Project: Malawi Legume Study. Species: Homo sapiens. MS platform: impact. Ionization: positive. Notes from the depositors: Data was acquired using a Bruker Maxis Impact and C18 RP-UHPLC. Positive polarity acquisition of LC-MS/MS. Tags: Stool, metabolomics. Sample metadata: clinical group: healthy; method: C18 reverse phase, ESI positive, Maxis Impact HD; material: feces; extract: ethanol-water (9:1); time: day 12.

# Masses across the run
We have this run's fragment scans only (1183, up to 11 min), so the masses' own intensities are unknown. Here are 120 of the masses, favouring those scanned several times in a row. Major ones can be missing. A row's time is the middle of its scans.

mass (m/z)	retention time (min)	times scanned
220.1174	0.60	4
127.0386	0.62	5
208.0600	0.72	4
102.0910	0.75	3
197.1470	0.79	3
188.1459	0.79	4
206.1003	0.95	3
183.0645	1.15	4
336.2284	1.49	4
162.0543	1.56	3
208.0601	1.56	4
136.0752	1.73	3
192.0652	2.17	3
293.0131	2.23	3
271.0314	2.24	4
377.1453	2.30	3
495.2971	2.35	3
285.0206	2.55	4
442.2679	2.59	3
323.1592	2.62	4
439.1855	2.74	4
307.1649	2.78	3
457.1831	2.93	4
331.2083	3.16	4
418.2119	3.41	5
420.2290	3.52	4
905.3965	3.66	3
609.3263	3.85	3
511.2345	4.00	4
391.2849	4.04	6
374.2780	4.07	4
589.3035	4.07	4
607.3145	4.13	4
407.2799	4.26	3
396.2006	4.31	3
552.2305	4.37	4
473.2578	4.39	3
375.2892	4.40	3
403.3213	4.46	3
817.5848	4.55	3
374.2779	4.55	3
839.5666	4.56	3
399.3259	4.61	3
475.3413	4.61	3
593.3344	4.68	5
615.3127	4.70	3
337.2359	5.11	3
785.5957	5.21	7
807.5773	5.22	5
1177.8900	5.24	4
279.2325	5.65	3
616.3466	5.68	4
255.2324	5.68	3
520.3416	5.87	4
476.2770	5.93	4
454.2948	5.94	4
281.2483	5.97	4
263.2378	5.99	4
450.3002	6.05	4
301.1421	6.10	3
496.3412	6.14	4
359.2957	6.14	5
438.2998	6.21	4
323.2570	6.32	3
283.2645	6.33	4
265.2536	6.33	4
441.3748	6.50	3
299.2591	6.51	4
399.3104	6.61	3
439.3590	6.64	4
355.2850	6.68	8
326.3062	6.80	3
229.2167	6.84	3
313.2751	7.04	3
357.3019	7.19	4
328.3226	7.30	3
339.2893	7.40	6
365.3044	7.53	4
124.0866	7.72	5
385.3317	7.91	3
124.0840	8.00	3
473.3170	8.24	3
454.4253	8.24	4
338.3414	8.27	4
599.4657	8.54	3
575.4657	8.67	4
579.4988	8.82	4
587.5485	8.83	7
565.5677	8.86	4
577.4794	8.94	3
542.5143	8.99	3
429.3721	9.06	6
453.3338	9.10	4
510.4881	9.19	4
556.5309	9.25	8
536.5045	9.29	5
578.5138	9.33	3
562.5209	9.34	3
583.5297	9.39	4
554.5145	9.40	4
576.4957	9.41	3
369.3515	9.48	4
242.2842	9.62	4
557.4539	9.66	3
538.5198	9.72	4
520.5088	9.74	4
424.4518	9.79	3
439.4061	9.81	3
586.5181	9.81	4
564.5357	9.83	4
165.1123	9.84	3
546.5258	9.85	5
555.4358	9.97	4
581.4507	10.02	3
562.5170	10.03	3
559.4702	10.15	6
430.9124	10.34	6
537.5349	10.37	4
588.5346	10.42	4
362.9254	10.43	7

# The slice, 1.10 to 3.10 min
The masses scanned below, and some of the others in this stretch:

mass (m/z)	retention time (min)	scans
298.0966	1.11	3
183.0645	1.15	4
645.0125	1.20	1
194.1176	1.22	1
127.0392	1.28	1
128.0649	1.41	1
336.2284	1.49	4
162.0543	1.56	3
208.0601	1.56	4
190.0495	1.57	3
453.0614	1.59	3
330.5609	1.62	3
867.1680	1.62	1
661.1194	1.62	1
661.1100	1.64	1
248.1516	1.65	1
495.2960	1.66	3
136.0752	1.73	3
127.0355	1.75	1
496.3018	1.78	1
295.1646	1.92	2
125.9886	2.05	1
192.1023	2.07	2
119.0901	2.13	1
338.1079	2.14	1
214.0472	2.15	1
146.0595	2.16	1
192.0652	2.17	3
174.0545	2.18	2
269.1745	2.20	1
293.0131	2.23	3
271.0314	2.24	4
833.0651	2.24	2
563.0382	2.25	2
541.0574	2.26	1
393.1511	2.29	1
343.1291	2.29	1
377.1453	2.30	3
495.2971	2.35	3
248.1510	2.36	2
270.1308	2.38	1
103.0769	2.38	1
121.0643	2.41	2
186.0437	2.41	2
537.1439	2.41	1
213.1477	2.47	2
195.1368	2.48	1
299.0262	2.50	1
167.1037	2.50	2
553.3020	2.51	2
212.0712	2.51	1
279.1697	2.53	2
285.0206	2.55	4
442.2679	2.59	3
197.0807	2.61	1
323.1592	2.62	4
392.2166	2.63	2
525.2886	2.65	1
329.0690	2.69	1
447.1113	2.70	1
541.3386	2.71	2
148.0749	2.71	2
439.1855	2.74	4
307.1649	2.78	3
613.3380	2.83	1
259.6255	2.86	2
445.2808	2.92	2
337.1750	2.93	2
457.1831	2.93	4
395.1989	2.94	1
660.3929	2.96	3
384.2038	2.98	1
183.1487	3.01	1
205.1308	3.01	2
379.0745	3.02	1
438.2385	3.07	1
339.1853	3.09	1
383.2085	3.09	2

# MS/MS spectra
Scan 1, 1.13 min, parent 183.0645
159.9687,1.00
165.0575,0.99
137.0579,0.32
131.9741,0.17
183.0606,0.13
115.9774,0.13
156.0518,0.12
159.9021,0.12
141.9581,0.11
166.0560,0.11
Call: Best ion formula, uncertain: C9H11O4+. This scan alone may not settle the call. Much of the strong signal is not assigned to this ion.

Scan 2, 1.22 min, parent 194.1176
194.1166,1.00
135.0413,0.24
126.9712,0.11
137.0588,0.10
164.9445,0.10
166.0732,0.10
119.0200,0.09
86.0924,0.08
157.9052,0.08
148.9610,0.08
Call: The ion is C11H16NO2+. This scan alone may not settle the call.

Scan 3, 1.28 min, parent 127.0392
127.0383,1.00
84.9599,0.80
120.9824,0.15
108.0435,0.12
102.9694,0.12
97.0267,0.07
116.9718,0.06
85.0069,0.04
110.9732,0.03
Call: Best ion formula, uncertain: C6H7O3+. This scan alone may not settle the call. Much of the strong signal is not assigned to this ion.

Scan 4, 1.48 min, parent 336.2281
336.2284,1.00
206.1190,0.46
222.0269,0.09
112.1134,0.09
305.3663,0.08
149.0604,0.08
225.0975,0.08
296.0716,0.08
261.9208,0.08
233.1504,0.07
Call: The ion is C18H30N3O3+. This scan alone may not settle the call.

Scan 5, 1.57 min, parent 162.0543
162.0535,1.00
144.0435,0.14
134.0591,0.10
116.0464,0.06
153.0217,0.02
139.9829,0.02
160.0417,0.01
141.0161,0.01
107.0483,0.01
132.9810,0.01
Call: Ion C9H8NO2+, likely [M+H]+ of C9H7NO2; structure open. This scan alone may not settle the call.
Fragment ions:
  m/z 107.0483 C7H7O+ loss of C2HNO
  m/z 134.0591 C8H8NO+ loss of CO
  m/z 144.0435 C9H6NO+ loss of H2O
  m/z 162.0535 precursor
Chance of each structure for C9H7NO2 [M+H]+:
  Jineol, Oc1cnc2c(O)cccc2c1 6%
  4,6-Dihydroxyquinoline, O=c1cc[nH]c2ccc(O)cc12 4%
  2-iminochromen-6-ol, N=c1ccc2cc(O)ccc2o1 3%
  something else 87%

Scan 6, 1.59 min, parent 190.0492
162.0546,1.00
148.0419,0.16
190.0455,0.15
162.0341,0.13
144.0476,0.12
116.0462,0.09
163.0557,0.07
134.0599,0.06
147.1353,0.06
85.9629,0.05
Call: Best ion formula, uncertain: C10H8NO3+. This scan alone may not settle the call.
Fragment ions:
  m/z 134.0599 C8H8NO+ loss of C2O2
  m/z 162.0546 C9H8NO2+ loss of CO
Chance of each structure for C10H7NO3 [M+H]+:
  Kynurenic acid, O=C(O)c1cc(=O)c2ccccc2[nH]1 10%
  something else 90%

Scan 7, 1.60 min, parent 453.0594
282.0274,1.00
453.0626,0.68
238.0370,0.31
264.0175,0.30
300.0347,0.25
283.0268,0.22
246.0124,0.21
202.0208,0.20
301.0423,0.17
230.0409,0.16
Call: Formula candidates: C11H22N2O13PS+, score 0.09. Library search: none.

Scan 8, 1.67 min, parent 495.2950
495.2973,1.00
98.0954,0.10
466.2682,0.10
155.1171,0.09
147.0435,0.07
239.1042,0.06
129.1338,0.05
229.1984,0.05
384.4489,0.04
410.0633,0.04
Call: Fragments with one fitting formula: 98.0954 C6H12N+. No formula scored well. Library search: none.

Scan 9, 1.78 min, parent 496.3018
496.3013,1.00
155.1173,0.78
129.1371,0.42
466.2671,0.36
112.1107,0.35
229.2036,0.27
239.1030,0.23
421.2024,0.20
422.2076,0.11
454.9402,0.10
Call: Fragments with one fitting formula: 129.1371 C7H17N2+, 112.1107 C7H14N+. No formula scored well. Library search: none.

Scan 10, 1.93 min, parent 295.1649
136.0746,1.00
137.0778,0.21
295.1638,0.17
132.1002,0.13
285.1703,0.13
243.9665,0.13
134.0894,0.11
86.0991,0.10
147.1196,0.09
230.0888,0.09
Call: [M+H]+ of C15H22N2O4; a weak lead is H-Tyr-Leu-OH, CC(C)CC(NC(=O)C(N)Cc1ccc(O)cc1)C(=O)O or something close to it. Class: Carboxylic acids and derivatives.
Fragment ions:
  m/z 132.1002 C6H14NO2+ loss of C9H9NO2
  m/z 136.0746 C8H10NO+ loss of C7H13NO3
  m/z 295.1638 precursor
Chance of each structure for C15H22N2O4 [M+H]+:
  H-Tyr-Leu-OH, CC(C)CC(NC(=O)C(N)Cc1ccc(O)cc1)C(=O)O 14%
  something else 86%

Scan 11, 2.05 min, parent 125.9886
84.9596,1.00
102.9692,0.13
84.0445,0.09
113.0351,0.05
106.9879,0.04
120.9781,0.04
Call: Reads as iron adduct ion (FeC3H6N2+). This scan alone may not settle the call.

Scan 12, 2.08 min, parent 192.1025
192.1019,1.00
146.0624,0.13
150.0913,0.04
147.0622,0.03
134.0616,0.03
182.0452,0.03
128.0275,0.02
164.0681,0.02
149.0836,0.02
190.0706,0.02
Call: Best ion formula, uncertain: C11H14NO2+.

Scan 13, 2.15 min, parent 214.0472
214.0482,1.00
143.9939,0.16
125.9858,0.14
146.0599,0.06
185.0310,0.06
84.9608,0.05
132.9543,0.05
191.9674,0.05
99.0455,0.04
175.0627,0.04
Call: The ion is C10H9NNaO3+. This ion alone may not settle the call.

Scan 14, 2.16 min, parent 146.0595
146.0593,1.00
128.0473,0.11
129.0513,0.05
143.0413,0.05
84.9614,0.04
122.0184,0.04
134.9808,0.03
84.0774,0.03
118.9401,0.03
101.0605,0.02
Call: The ion is C9H8NO+. This scan alone may not settle the call.

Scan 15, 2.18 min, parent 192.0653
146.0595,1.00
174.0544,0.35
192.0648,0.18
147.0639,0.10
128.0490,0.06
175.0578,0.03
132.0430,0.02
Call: Likely (2-oxo-2,3-dihydro-1H-indol-3-yl)acetic acid, O=C(O)CC1C(O)=Nc2ccccc21 (C10H9NO3, [M+H]+). Class: Indoles and derivatives.
Fragment ions:
  m/z 128.0490 C9H6N+ loss of CH2O2 + H2O
  m/z 146.0595 C9H8NO+ loss of CH2O2
  m/z 174.0544 C10H8NO2+ loss of H2O
  m/z 192.0648 precursor
Chance of each structure for C10H9NO3 [M+H]+:
  (2-oxo-2,3-dihydro-1H-indol-3-yl)acetic acid, O=C(O)CC1C(O)=Nc2ccccc21 78%
  4-hydroxy-1,2-dihydroquinoline-2-carboxylic acid, O=C(O)C1C=C(O)c2ccccc2N1 3%
  something else 19%

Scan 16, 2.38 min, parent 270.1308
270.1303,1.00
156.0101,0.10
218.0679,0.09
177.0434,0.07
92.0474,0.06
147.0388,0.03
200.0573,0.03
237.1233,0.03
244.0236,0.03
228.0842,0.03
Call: Best ion formula, uncertain: C11H21NNaO5+. This ion alone may not settle the call.

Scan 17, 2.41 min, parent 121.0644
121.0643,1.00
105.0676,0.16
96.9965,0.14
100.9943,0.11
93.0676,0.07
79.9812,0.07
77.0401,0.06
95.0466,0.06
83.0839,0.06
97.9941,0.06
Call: The ion is C8H9O+. This scan alone may not settle the call.

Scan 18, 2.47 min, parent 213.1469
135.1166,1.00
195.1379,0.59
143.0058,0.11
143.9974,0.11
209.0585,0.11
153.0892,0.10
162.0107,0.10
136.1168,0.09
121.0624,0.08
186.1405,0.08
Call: Best ion formula, uncertain: C12H21O3+.
Fragment ions:
  m/z 135.1166 C10H15+ loss of C2H6O3
  m/z 195.1379 C12H19O2+ loss of H2O

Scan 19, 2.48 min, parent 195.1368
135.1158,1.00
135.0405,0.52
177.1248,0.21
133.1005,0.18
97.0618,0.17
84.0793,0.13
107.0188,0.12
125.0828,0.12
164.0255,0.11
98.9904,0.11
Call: Neutral losses: H2O to 177.1248, C2H4O2 to 135.1158. No formula scored well. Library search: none.

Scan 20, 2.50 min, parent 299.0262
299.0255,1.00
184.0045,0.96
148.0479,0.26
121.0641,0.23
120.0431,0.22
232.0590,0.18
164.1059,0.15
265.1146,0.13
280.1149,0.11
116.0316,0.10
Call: Ion C10H11N4O3S2+, likely [M+H]+ of C10H10N4O3S2; structure open.
Fragment ions:
  m/z 121.0641 C8H9O+ loss of C2H2N4O2S2
  m/z 299.0255 precursor
Chance of each structure for C10H10N4O3S2 [M+H]+:
  Cc1nnc(NS(=O)(=O)c2ccc(NC=O)cc2)s1 (in silico) 11%
  4-[(5-methyl-1,3,4-thiadiazol-2-yl)sulfamoyl]benzamide, Cc1nnc(NS(=O)(=O)c2ccc(C(N)=O)cc2)s1 4%
  something else 85%

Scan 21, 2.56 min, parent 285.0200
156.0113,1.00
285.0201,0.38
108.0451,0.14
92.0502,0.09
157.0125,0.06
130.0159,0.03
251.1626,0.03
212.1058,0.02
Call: Likely Sulfachloropyridazine, Nc1ccc(S(=O)(=O)Nc2ccc(Cl)nn2)cc1 (C10H9ClN4O2S, [M+H]+). Class: Benzene and substituted derivatives.
Fragment ions:
  m/z 92.0502 C6H6N+ (*c1ccc(N)cc1)
  m/z 108.0451 C6H6NO+ loss of C4H4ClN3OS
  m/z 156.0113 C6H6NO2S+ (*S(=O)(=O)c1ccc(N)cc1)
  m/z 285.0201 precursor
Chance of each structure for C10H9ClN4O2S [M+H]+:
  Sulfachloropyridazine, Nc1ccc(S(=O)(=O)Nc2ccc(Cl)nn2)cc1 89%
  Sulfaclozine, Nc1ccc(S(=O)(=O)Nc2cncc(Cl)n2)cc1 4%
  something else 7%

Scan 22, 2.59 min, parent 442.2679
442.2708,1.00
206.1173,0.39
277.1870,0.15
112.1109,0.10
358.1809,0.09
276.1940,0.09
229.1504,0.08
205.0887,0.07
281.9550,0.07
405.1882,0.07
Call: Best ion formula, uncertain: C25H36N3O4+. This scan alone may not settle the call.

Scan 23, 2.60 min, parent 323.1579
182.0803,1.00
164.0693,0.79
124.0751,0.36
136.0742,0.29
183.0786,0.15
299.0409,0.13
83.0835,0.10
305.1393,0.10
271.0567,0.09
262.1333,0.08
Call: Best ion formula, uncertain: C16H23N2O5+. This scan alone may not settle the call.
Fragment ions:
  m/z 124.0751 C7H10NO+ loss of C9H13NO4
  m/z 136.0742 C8H10NO+ loss of C8H13NO4
  m/z 164.0693 C9H10NO2+ loss of C7H13NO3
  m/z 182.0803 C9H12NO3+ loss of C7H11NO2
  m/z 183.0786 C13H11O+

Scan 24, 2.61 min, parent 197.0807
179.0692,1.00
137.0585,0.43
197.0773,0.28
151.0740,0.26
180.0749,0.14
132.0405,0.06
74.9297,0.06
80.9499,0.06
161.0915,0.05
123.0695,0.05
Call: Tentatively Xanthoxylin, COc1cc(O)c(C(C)=O)c(OC)c1 (C10H12O4, [M+H]+). Class: Organooxygen compounds. This scan alone may not settle the call.
Fragment ions:
  m/z 137.0585 C8H9O2+ loss of C2H4O2
  m/z 151.0740 C9H11O2+ loss of CH2O2
  m/z 179.0692 C10H11O3+ loss of H2O
Chance of each structure for C10H12O4 [M+H]+:
  Xanthoxylin, COc1cc(O)c(C(C)=O)c(OC)c1 60%
  Ebracteolata cpd B, COc1cc(O)c(C)c(O)c1C(C)=O 4%
  COc1cc(O)c(C(C)=O)c(O)c1C 4%
  2',6'-Dimethoxy-4'-hydroxyacetophenone, COc1cc(O)cc(OC)c1C(C)=O 3%
  something else 29%

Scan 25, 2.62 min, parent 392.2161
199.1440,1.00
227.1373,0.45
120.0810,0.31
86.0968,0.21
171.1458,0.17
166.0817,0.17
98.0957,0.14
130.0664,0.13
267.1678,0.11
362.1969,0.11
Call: Best ion formula, uncertain: C20H30N3O5+. This scan alone may not settle the call.
Fragment ions:
  m/z 86.0968 C5H12N+
  m/z 98.0957 C6H12N+
  m/z 120.0810 C8H10N+
  m/z 130.0664 C9H8N+
  m/z 166.0817 C4H12N3O4+
  m/z 199.1440 C10H19N2O2+ loss of C10H11NO3
  m/z 227.1373 C11H19N2O3+ loss of C9H11NO2
  m/z 267.1678 C14H23N2O3+ loss of C6H7NO2

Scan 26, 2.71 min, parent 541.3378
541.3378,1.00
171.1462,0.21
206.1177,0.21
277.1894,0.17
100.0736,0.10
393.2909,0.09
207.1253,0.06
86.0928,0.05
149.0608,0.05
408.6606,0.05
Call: Best ion formula, uncertain: C30H45N4O5+. This scan alone may not settle the call.

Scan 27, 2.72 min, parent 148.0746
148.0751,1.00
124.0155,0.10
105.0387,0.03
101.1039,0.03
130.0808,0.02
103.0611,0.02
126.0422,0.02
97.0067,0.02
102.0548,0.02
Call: Best ion formula, uncertain: C9H10NO+. This scan alone may not settle the call.

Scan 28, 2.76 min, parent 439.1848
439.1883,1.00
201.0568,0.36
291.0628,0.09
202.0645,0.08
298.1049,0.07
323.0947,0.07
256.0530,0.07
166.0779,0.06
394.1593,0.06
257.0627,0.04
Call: Best ion formula, uncertain: C24H27N2O6+. This scan alone may not settle the call.
Fragment ions:
  m/z 202.0645 C15H8N+
  m/z 298.1049 C17H16NO4+ loss of C7H11NO2
  m/z 439.1883 precursor

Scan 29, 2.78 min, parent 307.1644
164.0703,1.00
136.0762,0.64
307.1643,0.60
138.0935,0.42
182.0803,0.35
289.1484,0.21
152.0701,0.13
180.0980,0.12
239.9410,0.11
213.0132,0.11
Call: Best ion formula, uncertain: C16H23N2O4+. This scan alone may not settle the call.
Fragment ions:
  m/z 136.0762 C8H10NO+ loss of C8H13NO3
  m/z 152.0701 C8H10NO2+ loss of C8H13NO2
  m/z 164.0703 C9H10NO2+ loss of C7H13NO2
  m/z 182.0803 C9H12NO3+ loss of C7H11NO
  m/z 307.1643 precursor

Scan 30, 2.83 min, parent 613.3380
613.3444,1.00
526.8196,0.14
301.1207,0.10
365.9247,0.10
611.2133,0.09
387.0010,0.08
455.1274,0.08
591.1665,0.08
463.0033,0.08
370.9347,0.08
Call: Best ion formula, uncertain: C26H54NaO14+. This ion alone may not settle the call.

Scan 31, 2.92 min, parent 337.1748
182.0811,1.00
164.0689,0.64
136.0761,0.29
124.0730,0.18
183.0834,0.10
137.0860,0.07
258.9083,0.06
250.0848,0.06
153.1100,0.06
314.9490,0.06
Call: Best ion formula, uncertain: C17H25N2O5+. This scan alone may not settle the call.
Fragment ions:
  m/z 136.0761 C8H10NO+
  m/z 164.0689 C9H10NO2+ loss of C8H15NO3
  m/z 182.0811 C9H12NO3+ loss of C8H13NO2

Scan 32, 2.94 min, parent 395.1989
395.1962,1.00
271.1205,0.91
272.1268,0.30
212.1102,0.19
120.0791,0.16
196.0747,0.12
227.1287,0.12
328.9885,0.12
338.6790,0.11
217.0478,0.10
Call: Best ion formula, uncertain: C23H27N2O4+. This scan alone may not settle the call.
Fragment ions:
  m/z 120.0791 C8H10N+
  m/z 196.0747 C13H10NO+ loss of C10H17NO3
  m/z 217.0478 C12H9O4+ loss of C11H18N2
  m/z 227.1287 C12H19O4+ loss of C11H8N2
  m/z 395.1962 precursor

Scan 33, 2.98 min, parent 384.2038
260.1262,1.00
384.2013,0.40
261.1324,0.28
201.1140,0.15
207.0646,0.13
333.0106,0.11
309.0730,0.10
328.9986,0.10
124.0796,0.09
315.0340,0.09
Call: No formula scored well. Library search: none.

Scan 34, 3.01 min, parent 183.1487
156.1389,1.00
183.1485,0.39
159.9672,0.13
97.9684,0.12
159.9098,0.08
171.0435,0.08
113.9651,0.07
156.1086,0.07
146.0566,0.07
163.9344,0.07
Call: Ion C10H19N2O+, likely [M+H]+ of C10H18N2O; structure open. This scan alone may not settle the call.
Fragment ions:
  m/z 156.1389 C9H18NO+ loss of HCN
  m/z 183.1485 precursor

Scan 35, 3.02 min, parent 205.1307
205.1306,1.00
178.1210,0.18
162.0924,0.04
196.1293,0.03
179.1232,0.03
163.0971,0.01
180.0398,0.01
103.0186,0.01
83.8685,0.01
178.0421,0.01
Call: Elutes with scan 34, and the two masses fit one molecule, C10H18N2O, as [M+H]+ there and [M+Na]+ here. The ion is then C10H18N2NaO+.
Fragment ions:
  m/z 178.1210 C9H17NNaO+ loss of HCN
  m/z 205.1306 precursor

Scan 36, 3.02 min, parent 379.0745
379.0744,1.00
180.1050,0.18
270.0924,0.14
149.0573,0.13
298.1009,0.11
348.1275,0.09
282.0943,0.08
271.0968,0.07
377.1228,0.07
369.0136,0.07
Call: No formula scored well. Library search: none.

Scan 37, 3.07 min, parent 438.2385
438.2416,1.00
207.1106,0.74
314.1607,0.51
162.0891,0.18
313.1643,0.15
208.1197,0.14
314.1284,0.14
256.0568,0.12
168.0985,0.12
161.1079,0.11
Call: Tentatively Dicoumaroyl Spermidine, O=C(C=Cc1ccc(O)cc1)NCCCCNCCCNC(=O)C=Cc1ccc(O)cc1 (C25H31N3O4, [M+H]+). This scan alone may not settle the call.
Fragment ions:
  m/z 161.1079 C10H13N2+
  m/z 168.0985 C4H14N3O4+
  m/z 207.1106 C11H15N2O2+
  m/z 438.2416 precursor
Chance of each structure for C25H31N3O4 [M+H]+:
  Dicoumaroyl Spermidine, O=C(C=Cc1ccc(O)cc1)NCCCCNCCCNC(=O)C=Cc1ccc(O)cc1 57%
  something else 43%

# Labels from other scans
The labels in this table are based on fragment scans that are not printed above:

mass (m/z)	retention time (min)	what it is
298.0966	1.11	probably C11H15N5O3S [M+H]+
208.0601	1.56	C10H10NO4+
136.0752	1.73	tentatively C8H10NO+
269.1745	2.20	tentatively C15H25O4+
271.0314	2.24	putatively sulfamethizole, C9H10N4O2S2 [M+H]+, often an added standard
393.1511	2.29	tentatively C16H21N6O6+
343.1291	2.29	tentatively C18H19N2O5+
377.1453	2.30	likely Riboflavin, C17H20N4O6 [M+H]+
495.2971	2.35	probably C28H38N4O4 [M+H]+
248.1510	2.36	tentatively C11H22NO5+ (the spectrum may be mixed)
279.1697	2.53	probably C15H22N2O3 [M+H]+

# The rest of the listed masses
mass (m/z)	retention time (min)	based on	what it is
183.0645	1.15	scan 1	tentatively C9H11O4+ (the spectrum may be mixed)
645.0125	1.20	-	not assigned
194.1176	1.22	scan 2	probably C11H16NO2+
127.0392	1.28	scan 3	tentatively C6H7O3+ (the spectrum may be mixed)
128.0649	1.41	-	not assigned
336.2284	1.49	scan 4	probably C18H30N3O3+
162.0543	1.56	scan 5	probably C9H7NO2 [M+H]+
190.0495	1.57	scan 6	tentatively C10H8NO3+
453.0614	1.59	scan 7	not assigned
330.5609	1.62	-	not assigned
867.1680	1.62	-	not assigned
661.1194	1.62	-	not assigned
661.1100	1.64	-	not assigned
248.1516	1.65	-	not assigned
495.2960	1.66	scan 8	not assigned
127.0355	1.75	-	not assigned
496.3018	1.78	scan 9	not assigned
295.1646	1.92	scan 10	tentatively H-Tyr-Leu-OH or an isomer, C15H22N2O4 [M+H]+
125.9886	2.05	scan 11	probably an iron adduct ion
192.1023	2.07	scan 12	tentatively C11H14NO2+
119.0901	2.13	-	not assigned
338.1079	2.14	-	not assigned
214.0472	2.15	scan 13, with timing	probably [M+Na]+ of the molecule that gives 192.0652 (likely (2-oxo-2,3-dihydro-1H-indol-3-yl)acetic acid)
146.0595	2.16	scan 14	probably C9H8NO+
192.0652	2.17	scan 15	likely (2-oxo-2,3-dihydro-1H-indol-3-yl)acetic acid, C10H9NO3 [M+H]+
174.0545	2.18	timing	probably [M+H-H2O]+ of the molecule that gives 192.0652 (likely (2-oxo-2,3-dihydro-1H-indol-3-yl)acetic acid)
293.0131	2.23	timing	probably [M+Na]+ of the molecule that gives 271.0314 (putatively sulfamethizole), often an added standard
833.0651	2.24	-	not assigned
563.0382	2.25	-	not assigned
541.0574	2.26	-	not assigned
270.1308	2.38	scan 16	tentatively C11H21NNaO5+
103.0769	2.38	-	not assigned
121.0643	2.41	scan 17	probably C8H9O+
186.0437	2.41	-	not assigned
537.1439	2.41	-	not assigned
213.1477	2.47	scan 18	tentatively C12H21O3+
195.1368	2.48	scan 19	not assigned
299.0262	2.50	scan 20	probably C10H10N4O3S2 [M+H]+
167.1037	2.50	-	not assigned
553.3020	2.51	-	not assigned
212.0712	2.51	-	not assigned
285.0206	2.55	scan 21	likely Sulfachloropyridazine, C10H9ClN4O2S [M+H]+, often an added standard
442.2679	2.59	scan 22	tentatively C25H36N3O4+
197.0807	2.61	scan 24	tentatively Xanthoxylin, C10H12O4 [M+H]+
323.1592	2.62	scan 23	tentatively C16H23N2O5+
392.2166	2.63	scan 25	tentatively C20H30N3O5+
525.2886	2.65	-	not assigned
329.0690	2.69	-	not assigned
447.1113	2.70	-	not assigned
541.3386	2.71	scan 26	tentatively C30H45N4O5+
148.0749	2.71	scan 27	tentatively C9H10NO+
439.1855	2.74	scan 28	tentatively C24H27N2O6+
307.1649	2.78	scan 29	tentatively C16H23N2O4+
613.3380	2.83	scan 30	tentatively C26H54NaO14+
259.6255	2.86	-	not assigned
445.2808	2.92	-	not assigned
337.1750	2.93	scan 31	tentatively C17H25N2O5+
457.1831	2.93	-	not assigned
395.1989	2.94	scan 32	tentatively C23H27N2O4+
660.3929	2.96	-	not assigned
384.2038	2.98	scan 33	not assigned
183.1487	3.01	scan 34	probably C10H18N2O [M+H]+
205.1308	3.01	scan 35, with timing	probably [M+Na]+ of the molecule that gives 183.1487 (C10H18N2O)
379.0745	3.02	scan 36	not assigned
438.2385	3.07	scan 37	tentatively Dicoumaroyl Spermidine, C25H31N3O4 [M+H]+
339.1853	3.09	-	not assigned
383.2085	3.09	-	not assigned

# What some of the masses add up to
- At 2.17 min, 3 masses probably come from one molecule, likely (2-oxo-2,3-dihydro-1H-indol-3-yl)acetic acid (C10H9NO3): 192.0652 [M+H]+, 214.0472 [M+Na]+ and 174.0545 [M+H-H2O]+.
- At 2.24 min, 2 masses probably come from one molecule, putatively sulfamethizole (C9H10N4O2S2), often an added standard: 271.0314 [M+H]+ and 293.0131 [M+Na]+.
- At 3.01 min, 2 masses probably come from one molecule, C10H18N2O: 183.1487 [M+H]+ and 205.1308 [M+Na]+.